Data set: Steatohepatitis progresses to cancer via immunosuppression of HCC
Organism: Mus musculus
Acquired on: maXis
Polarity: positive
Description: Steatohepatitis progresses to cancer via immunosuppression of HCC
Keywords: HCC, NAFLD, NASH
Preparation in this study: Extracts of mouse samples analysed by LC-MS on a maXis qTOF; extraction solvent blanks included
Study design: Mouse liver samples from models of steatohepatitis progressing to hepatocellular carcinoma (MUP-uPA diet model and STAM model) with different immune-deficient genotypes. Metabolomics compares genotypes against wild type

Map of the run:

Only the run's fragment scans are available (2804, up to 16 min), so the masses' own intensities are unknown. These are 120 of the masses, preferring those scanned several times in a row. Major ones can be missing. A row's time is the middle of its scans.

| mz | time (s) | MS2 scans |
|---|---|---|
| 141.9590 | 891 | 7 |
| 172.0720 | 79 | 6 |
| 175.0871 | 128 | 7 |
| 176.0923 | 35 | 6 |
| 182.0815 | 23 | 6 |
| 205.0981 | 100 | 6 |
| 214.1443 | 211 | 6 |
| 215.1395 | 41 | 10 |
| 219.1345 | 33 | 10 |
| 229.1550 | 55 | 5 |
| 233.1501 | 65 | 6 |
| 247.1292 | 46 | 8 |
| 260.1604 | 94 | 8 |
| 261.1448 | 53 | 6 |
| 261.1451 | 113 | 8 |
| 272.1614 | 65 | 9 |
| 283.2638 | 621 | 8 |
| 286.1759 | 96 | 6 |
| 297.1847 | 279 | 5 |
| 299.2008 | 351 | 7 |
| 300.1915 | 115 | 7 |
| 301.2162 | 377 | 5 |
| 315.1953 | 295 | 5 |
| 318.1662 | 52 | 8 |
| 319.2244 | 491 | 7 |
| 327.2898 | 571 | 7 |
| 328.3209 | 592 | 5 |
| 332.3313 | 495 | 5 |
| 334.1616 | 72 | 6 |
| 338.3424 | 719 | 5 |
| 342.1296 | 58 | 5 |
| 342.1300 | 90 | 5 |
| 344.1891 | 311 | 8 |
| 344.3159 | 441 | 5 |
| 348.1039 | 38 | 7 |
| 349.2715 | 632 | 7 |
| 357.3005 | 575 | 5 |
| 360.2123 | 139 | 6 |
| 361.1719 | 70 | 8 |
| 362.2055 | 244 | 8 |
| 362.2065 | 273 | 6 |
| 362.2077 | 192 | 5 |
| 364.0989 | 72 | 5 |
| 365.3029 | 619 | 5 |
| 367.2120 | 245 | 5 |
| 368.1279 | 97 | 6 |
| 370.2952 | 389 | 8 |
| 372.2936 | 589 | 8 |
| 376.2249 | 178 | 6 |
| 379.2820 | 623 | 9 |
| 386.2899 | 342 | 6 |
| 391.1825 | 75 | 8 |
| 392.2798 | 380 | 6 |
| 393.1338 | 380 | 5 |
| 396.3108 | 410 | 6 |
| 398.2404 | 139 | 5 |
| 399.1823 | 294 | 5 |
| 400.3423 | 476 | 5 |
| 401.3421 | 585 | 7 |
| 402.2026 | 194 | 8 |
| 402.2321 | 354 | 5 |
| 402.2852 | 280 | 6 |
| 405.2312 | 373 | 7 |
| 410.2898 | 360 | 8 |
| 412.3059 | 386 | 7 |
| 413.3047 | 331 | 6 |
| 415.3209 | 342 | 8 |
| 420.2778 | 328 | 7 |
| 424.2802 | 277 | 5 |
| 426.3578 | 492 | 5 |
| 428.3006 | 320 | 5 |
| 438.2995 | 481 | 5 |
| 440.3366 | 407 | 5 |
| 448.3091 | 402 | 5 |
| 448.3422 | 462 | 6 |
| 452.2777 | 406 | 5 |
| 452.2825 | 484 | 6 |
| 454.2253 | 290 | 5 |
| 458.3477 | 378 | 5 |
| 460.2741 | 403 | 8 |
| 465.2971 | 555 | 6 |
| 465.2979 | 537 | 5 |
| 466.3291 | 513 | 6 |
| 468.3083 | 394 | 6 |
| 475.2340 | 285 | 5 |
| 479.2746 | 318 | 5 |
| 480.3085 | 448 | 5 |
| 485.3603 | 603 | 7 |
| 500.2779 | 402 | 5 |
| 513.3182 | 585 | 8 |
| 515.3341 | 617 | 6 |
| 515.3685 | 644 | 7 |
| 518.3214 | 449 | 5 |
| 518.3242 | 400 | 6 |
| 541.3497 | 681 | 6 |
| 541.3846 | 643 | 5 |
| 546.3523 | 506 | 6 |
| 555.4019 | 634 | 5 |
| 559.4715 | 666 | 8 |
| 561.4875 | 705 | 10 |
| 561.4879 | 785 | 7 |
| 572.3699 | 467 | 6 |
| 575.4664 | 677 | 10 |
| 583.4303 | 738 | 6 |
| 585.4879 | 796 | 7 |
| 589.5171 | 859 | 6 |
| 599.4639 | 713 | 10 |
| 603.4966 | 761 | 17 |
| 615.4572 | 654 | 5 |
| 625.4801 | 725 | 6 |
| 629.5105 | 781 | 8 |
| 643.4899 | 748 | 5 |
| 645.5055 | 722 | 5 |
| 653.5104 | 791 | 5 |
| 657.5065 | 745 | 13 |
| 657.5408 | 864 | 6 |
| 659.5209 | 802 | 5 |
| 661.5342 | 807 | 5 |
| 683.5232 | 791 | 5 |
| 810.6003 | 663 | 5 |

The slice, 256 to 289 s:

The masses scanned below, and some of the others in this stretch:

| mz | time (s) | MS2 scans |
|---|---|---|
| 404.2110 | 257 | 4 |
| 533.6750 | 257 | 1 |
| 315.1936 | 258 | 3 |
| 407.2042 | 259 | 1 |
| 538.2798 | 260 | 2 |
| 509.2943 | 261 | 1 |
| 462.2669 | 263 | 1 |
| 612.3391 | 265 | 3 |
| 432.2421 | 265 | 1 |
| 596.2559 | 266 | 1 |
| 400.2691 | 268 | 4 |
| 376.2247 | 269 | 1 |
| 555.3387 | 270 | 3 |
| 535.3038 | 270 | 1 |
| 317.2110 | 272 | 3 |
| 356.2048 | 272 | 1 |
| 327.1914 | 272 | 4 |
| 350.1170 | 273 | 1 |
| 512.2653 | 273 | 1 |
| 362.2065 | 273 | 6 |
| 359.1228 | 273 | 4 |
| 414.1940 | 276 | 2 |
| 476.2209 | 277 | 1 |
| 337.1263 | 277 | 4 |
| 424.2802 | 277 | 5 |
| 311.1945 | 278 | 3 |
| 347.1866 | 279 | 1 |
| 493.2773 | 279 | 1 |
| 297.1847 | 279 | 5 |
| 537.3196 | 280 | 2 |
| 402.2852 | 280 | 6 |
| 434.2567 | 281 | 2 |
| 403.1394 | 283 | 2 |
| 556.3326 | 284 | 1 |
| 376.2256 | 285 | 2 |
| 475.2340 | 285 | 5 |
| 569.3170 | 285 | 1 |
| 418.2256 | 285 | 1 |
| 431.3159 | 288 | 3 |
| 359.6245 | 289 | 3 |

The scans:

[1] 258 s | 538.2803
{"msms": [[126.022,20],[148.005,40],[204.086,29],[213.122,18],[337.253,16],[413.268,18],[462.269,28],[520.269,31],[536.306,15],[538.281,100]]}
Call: C26H45NNaO7S+; most likely C26H45NO7S as [M+Na]+. No structure assigned. Likely class: Steroids and steroid derivatives.
Peak assignments: 538.281: C26H45NNaO7S+ precursor; 520.269: C26H43NNaO6S+; 462.269: C26H40NO4S+; 204.086: C8H14NO5+; 148.005: C2H7NNaO3S+; 126.022: C2H8NO3S+

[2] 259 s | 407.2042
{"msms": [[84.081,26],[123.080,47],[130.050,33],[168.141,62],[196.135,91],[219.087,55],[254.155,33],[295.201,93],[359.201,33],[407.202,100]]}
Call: Best ion formula, uncertain: C18H35N2O4S2+. This scan alone may not settle the call.
Peak assignments: 407.202: C18H35N2O4S2+ precursor; 359.201: C17H31N2O4S+; 295.201: C16H27N2O3+; 219.087: C10H19OS2+; 130.050: C5H8NO3+; 123.080: C8H11O+; 84.081: C5H10N+

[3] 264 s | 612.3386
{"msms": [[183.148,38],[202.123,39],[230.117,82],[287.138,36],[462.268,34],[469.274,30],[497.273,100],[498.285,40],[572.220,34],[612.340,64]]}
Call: C32H46N5O7+; most likely C32H45N5O7 as [M+H]+. No structure assigned. This scan alone may not settle the call.
Peak assignments: 612.340: C32H46N5O7+ precursor; 469.274: C30H35N3O2+•; 287.138: C16H19N2O3+; 230.117: C14H16NO2+; 202.123: C13H16NO+

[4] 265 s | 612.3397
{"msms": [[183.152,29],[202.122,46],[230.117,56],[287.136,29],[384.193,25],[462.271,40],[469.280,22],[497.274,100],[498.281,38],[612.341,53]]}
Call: C32H46N5O7+; most likely C32H45N5O7 as [M+H]+. No structure assigned. This scan alone may not settle the call.
Peak assignments: 612.341: C32H46N5O7+ precursor; 497.274: C27H37N4O5+; 469.280: C26H37N4O4+; 462.271: C23H36N5O5+; 230.117: C14H16NO2+; 202.122: C11H14N4+•

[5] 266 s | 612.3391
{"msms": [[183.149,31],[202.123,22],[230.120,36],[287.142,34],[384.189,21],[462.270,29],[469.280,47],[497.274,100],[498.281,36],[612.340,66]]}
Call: C32H46N5O7+; most likely C32H45N5O7 as [M+H]+. No structure assigned.
Peak assignments: 612.340: C32H46N5O7+ precursor; 497.274: C27H37N4O5+; 469.280: C26H37N4O4+; 462.270: C23H36N5O5+; 384.189: C16H26N5O6+; 287.142: C21H19O+; 202.123: C13H16NO+; 183.149: C10H19N2O+

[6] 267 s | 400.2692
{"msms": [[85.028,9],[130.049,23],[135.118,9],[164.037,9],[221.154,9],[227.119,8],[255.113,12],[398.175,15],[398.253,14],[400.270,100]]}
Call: Best ion formula, uncertain: C21H38NO6+.

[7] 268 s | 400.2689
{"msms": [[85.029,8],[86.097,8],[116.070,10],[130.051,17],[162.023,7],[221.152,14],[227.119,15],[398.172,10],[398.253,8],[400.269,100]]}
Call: Level 3: CAR 14:2;O2 | C21H37NO6 | [M+H]+. Only the carbons, unsaturation and extra oxygens of the chain are known.
Peak assignments: 400.269: C21H38NO6+ precursor; 116.070: C5H10NO2+; 86.097: C5H12N+; 85.029: C4H5O2+

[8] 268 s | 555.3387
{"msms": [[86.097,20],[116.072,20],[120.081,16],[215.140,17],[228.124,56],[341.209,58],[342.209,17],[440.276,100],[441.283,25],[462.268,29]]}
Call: C27H47N4O8+; most likely C27H46N4O8 as [M+H]+. No structure assigned. Likely class: Carboxylic acids and derivatives.
Peak assignments: 462.268: C20H38N4O8+•; 440.276: C22H38N3O6+; 228.124: C11H18NO4+; 215.140: C10H19N2O3+; 120.081: C8H10N+; 86.097: C5H12N+

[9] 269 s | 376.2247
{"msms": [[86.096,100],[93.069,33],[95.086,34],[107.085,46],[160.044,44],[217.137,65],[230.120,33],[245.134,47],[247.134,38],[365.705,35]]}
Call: Small ions: 107.085 C8H11+, 95.086 C7H11+, 86.096 C5H12N+. Possible markers: 86.096 (leucine or isoleucine immonium). No confident formula. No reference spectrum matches.

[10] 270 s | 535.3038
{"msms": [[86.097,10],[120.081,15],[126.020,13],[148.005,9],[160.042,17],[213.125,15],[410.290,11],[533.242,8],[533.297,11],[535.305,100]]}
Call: Best ion formula, uncertain: C25H47N2O8S+. This scan alone may not settle the call.

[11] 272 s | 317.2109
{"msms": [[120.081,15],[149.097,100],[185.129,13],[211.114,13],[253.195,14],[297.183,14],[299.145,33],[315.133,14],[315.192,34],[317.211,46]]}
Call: Losses from the precursor: CH2O2 + H2O to 253.195. No confident formula. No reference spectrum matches.

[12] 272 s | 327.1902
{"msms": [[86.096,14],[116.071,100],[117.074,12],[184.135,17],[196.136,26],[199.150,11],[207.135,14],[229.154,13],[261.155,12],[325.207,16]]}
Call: Best ion formula, uncertain: C16H27N2O5+. This scan alone may not settle the call.

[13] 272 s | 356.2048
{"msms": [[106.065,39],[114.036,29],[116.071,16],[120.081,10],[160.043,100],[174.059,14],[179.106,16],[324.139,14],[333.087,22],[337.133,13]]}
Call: Small ions: 120.081 C8H10N+, 116.071 C5H10NO2+, 106.065 C7H8N+. No confident formula. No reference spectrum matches.

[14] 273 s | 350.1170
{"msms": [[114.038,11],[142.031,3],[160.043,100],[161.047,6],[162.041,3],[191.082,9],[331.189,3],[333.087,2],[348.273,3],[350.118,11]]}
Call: C16H20N3O4S+; most likely C16H19N3O4S as [M+H]+. No structure assigned.
Peak assignments: 350.118: C16H20N3O4S+ precursor; 191.082: C10H11N2O2+; 160.043: C6H10NO2S+; 114.038: C5H8NS+

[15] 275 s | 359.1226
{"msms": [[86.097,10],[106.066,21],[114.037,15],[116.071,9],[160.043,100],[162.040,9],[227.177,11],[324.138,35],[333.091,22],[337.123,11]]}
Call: Small ions: 116.071 C5H10NO2+, 106.066 C7H8N+, 86.097 C5H12N+. No confident formula. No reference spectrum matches.

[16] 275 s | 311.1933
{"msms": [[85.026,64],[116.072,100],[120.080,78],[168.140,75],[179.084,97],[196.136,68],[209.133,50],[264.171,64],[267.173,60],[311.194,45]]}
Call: No confident formula. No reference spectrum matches.

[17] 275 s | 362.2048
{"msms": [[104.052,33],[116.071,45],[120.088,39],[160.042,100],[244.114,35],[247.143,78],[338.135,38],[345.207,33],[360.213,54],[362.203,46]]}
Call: Small ions: 116.071 C5H10NO2+. No confident formula. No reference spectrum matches.

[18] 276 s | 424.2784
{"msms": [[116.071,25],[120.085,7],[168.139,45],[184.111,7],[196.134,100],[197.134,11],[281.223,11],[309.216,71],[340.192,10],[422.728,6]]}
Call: C22H38N3O5+; most likely C22H37N3O5 as [M+H]+. No structure assigned.
Peak assignments: 309.216: C17H29N2O3+; 281.223: C16H29N2O2+; 197.134: C15H17+; 196.134: C11H18NO2+; 168.139: C10H18NO+; 116.071: C5H10NO2+

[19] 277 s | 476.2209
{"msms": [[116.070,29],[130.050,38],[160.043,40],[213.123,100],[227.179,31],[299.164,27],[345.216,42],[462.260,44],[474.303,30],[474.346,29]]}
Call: Small ions: 130.050 C5H8NO3+. No confident formula. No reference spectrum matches.

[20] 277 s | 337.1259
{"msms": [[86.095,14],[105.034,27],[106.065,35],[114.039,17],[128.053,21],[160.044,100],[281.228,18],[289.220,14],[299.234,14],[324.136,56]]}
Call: Small ions: 106.065 C7H8N+. No confident formula. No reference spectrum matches.

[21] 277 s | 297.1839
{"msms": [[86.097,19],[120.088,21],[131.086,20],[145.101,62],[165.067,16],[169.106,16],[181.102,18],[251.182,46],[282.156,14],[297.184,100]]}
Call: Small ions: 145.101 C11H13+, 131.086 C10H11+, 86.097 C5H12N+. Possible markers: 86.097 (leucine or isoleucine immonium). No confident formula. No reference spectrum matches.

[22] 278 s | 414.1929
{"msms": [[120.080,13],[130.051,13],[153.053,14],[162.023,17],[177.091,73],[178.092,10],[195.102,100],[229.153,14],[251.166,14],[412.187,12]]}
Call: Small ions: 130.051 C5H8NO3+, 120.080 C8H10N+. No confident formula. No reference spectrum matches.

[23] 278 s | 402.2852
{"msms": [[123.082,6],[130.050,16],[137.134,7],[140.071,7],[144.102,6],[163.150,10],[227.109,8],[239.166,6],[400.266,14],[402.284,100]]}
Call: The ion is C21H40NO6+. This scan alone may not settle the call.

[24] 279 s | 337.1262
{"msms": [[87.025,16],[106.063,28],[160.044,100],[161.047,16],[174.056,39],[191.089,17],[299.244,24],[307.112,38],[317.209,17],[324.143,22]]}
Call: No confident formula. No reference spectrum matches.

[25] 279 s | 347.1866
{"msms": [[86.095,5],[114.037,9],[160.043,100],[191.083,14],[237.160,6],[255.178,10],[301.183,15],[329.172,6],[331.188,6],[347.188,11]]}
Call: The ion is C20H27O5+. This scan alone may not settle the call. Much of the strong signal is not assigned to this ion.

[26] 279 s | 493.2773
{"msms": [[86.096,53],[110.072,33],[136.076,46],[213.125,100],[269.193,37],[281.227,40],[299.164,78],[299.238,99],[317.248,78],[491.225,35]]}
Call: No confident formula. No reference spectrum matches.

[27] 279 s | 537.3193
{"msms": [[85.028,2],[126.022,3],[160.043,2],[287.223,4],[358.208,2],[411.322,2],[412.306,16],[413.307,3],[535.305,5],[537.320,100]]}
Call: C25H49N2O8S+; most likely C25H48N2O8S as [M+H]+. No structure assigned.
Peak assignments: 537.320: C25H49N2O8S+ precursor; 412.306: C23H42NO5+; 411.322: C23H43N2O4+; 287.223: C16H31O4+; 160.043: C6H10NO2S+; 126.022: C2H8NO3S+; 85.028: C4H5O2+
Structure candidates for C25H48N2O8S [M+H]+, most likely first: C[N+](C)(C)CC(CC(=O)[O-])OC(=O)CCCCCCCCCCCCCCC(=O)NCCS(=O)(=O)O (in silico), p=0.19; something else, p=0.81

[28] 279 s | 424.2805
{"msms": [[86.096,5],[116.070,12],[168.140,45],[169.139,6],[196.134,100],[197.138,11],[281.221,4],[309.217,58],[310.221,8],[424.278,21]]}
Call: C22H38N3O5+; most likely C22H37N3O5 as [M+H]+. No structure assigned. This scan alone may not settle the call.
Peak assignments: 424.278: C22H38N3O5+ precursor; 309.217: C17H29N2O3+; 196.134: C11H18NO2+; 116.070: C5H10NO2+; 86.096: C5H12N+

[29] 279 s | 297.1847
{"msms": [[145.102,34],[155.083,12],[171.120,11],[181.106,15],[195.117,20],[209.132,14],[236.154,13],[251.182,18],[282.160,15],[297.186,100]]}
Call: Small ions: 145.102 C11H13+. No confident formula. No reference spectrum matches.

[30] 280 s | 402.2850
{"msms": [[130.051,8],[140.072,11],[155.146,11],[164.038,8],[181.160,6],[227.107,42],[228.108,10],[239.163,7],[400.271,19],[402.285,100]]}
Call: The ion is C21H40NO6+. This scan alone may not settle the call.

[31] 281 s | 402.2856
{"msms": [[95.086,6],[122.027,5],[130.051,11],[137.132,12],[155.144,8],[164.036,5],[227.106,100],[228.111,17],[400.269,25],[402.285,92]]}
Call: The ion is C21H40NO6+. This scan alone may not settle the call.

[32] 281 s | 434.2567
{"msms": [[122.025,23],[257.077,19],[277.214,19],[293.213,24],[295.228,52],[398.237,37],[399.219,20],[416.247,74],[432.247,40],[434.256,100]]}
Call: Losses from the precursor: H2O to 416.247, H2O + NH3 to 399.219, 2 H2O to 398.237. No confident formula. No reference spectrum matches.

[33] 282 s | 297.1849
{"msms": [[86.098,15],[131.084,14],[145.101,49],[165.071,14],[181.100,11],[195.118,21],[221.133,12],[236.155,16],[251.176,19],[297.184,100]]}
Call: Small ions: 165.071 C13H9+, 145.101 C11H13+. No confident formula. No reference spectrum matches.

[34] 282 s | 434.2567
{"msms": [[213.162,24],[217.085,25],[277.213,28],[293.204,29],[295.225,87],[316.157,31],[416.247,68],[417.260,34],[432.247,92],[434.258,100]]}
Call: Losses from the precursor: H2O to 416.247. No confident formula. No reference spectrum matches.

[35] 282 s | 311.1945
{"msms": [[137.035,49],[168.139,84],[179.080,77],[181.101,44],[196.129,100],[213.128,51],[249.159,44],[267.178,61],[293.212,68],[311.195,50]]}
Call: Small ions: 168.139 C10H18NO+. No confident formula. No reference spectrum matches.

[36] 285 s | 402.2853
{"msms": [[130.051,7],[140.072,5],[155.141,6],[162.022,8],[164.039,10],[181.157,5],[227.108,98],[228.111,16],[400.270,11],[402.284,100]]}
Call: The ion is C21H40NO6+. This scan alone may not settle the call. Much of the strong signal is not assigned to this ion.

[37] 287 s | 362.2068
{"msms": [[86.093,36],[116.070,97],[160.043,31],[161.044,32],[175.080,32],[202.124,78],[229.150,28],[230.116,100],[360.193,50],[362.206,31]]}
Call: Best ion formula, uncertain: C19H28N3O4+. The call may need more than this one scan.

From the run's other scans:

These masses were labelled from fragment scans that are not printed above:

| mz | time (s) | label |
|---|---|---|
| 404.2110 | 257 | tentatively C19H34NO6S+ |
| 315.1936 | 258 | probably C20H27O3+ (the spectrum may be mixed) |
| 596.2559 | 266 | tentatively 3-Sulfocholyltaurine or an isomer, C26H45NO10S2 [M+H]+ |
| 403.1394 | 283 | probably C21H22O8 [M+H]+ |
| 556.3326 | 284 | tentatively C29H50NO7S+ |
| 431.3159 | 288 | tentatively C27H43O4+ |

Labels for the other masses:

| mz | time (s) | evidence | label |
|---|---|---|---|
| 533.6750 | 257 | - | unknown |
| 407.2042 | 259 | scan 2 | tentatively C18H35N2O4S2+ |
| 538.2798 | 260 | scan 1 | probably C26H45NO7S [M+Na]+ |
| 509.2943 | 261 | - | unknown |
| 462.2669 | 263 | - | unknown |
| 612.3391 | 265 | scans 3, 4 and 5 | probably C32H45N5O7 [M+H]+ |
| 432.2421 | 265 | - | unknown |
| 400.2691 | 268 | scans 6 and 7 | CAR 14:2;O2, C21H37NO6 [M+H]+ |
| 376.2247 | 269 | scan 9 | unknown |
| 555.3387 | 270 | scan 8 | probably C27H46N4O8 [M+H]+ |
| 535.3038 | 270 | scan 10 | tentatively C25H47N2O8S+ |
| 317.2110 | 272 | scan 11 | unknown |
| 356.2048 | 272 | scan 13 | unknown |
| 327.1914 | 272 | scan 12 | tentatively C16H27N2O5+ |
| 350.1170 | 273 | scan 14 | probably C16H19N3O4S [M+H]+ |
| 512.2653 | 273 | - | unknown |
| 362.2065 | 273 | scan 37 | tentatively C19H28N3O4+ |
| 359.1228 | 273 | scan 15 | unknown |
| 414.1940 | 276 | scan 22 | unknown |
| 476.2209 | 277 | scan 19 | unknown |
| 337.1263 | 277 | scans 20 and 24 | unknown |
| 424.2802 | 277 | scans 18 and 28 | probably C22H37N3O5 [M+H]+ |
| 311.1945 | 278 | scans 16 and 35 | unknown |
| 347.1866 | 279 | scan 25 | probably C20H27O5+ (the spectrum may be mixed) |
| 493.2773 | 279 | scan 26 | unknown |
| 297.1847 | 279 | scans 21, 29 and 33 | unknown |
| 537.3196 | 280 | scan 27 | probably C25H48N2O8S [M+H]+ |
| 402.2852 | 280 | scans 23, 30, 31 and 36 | probably C21H40NO6+ |
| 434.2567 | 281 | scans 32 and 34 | unknown |
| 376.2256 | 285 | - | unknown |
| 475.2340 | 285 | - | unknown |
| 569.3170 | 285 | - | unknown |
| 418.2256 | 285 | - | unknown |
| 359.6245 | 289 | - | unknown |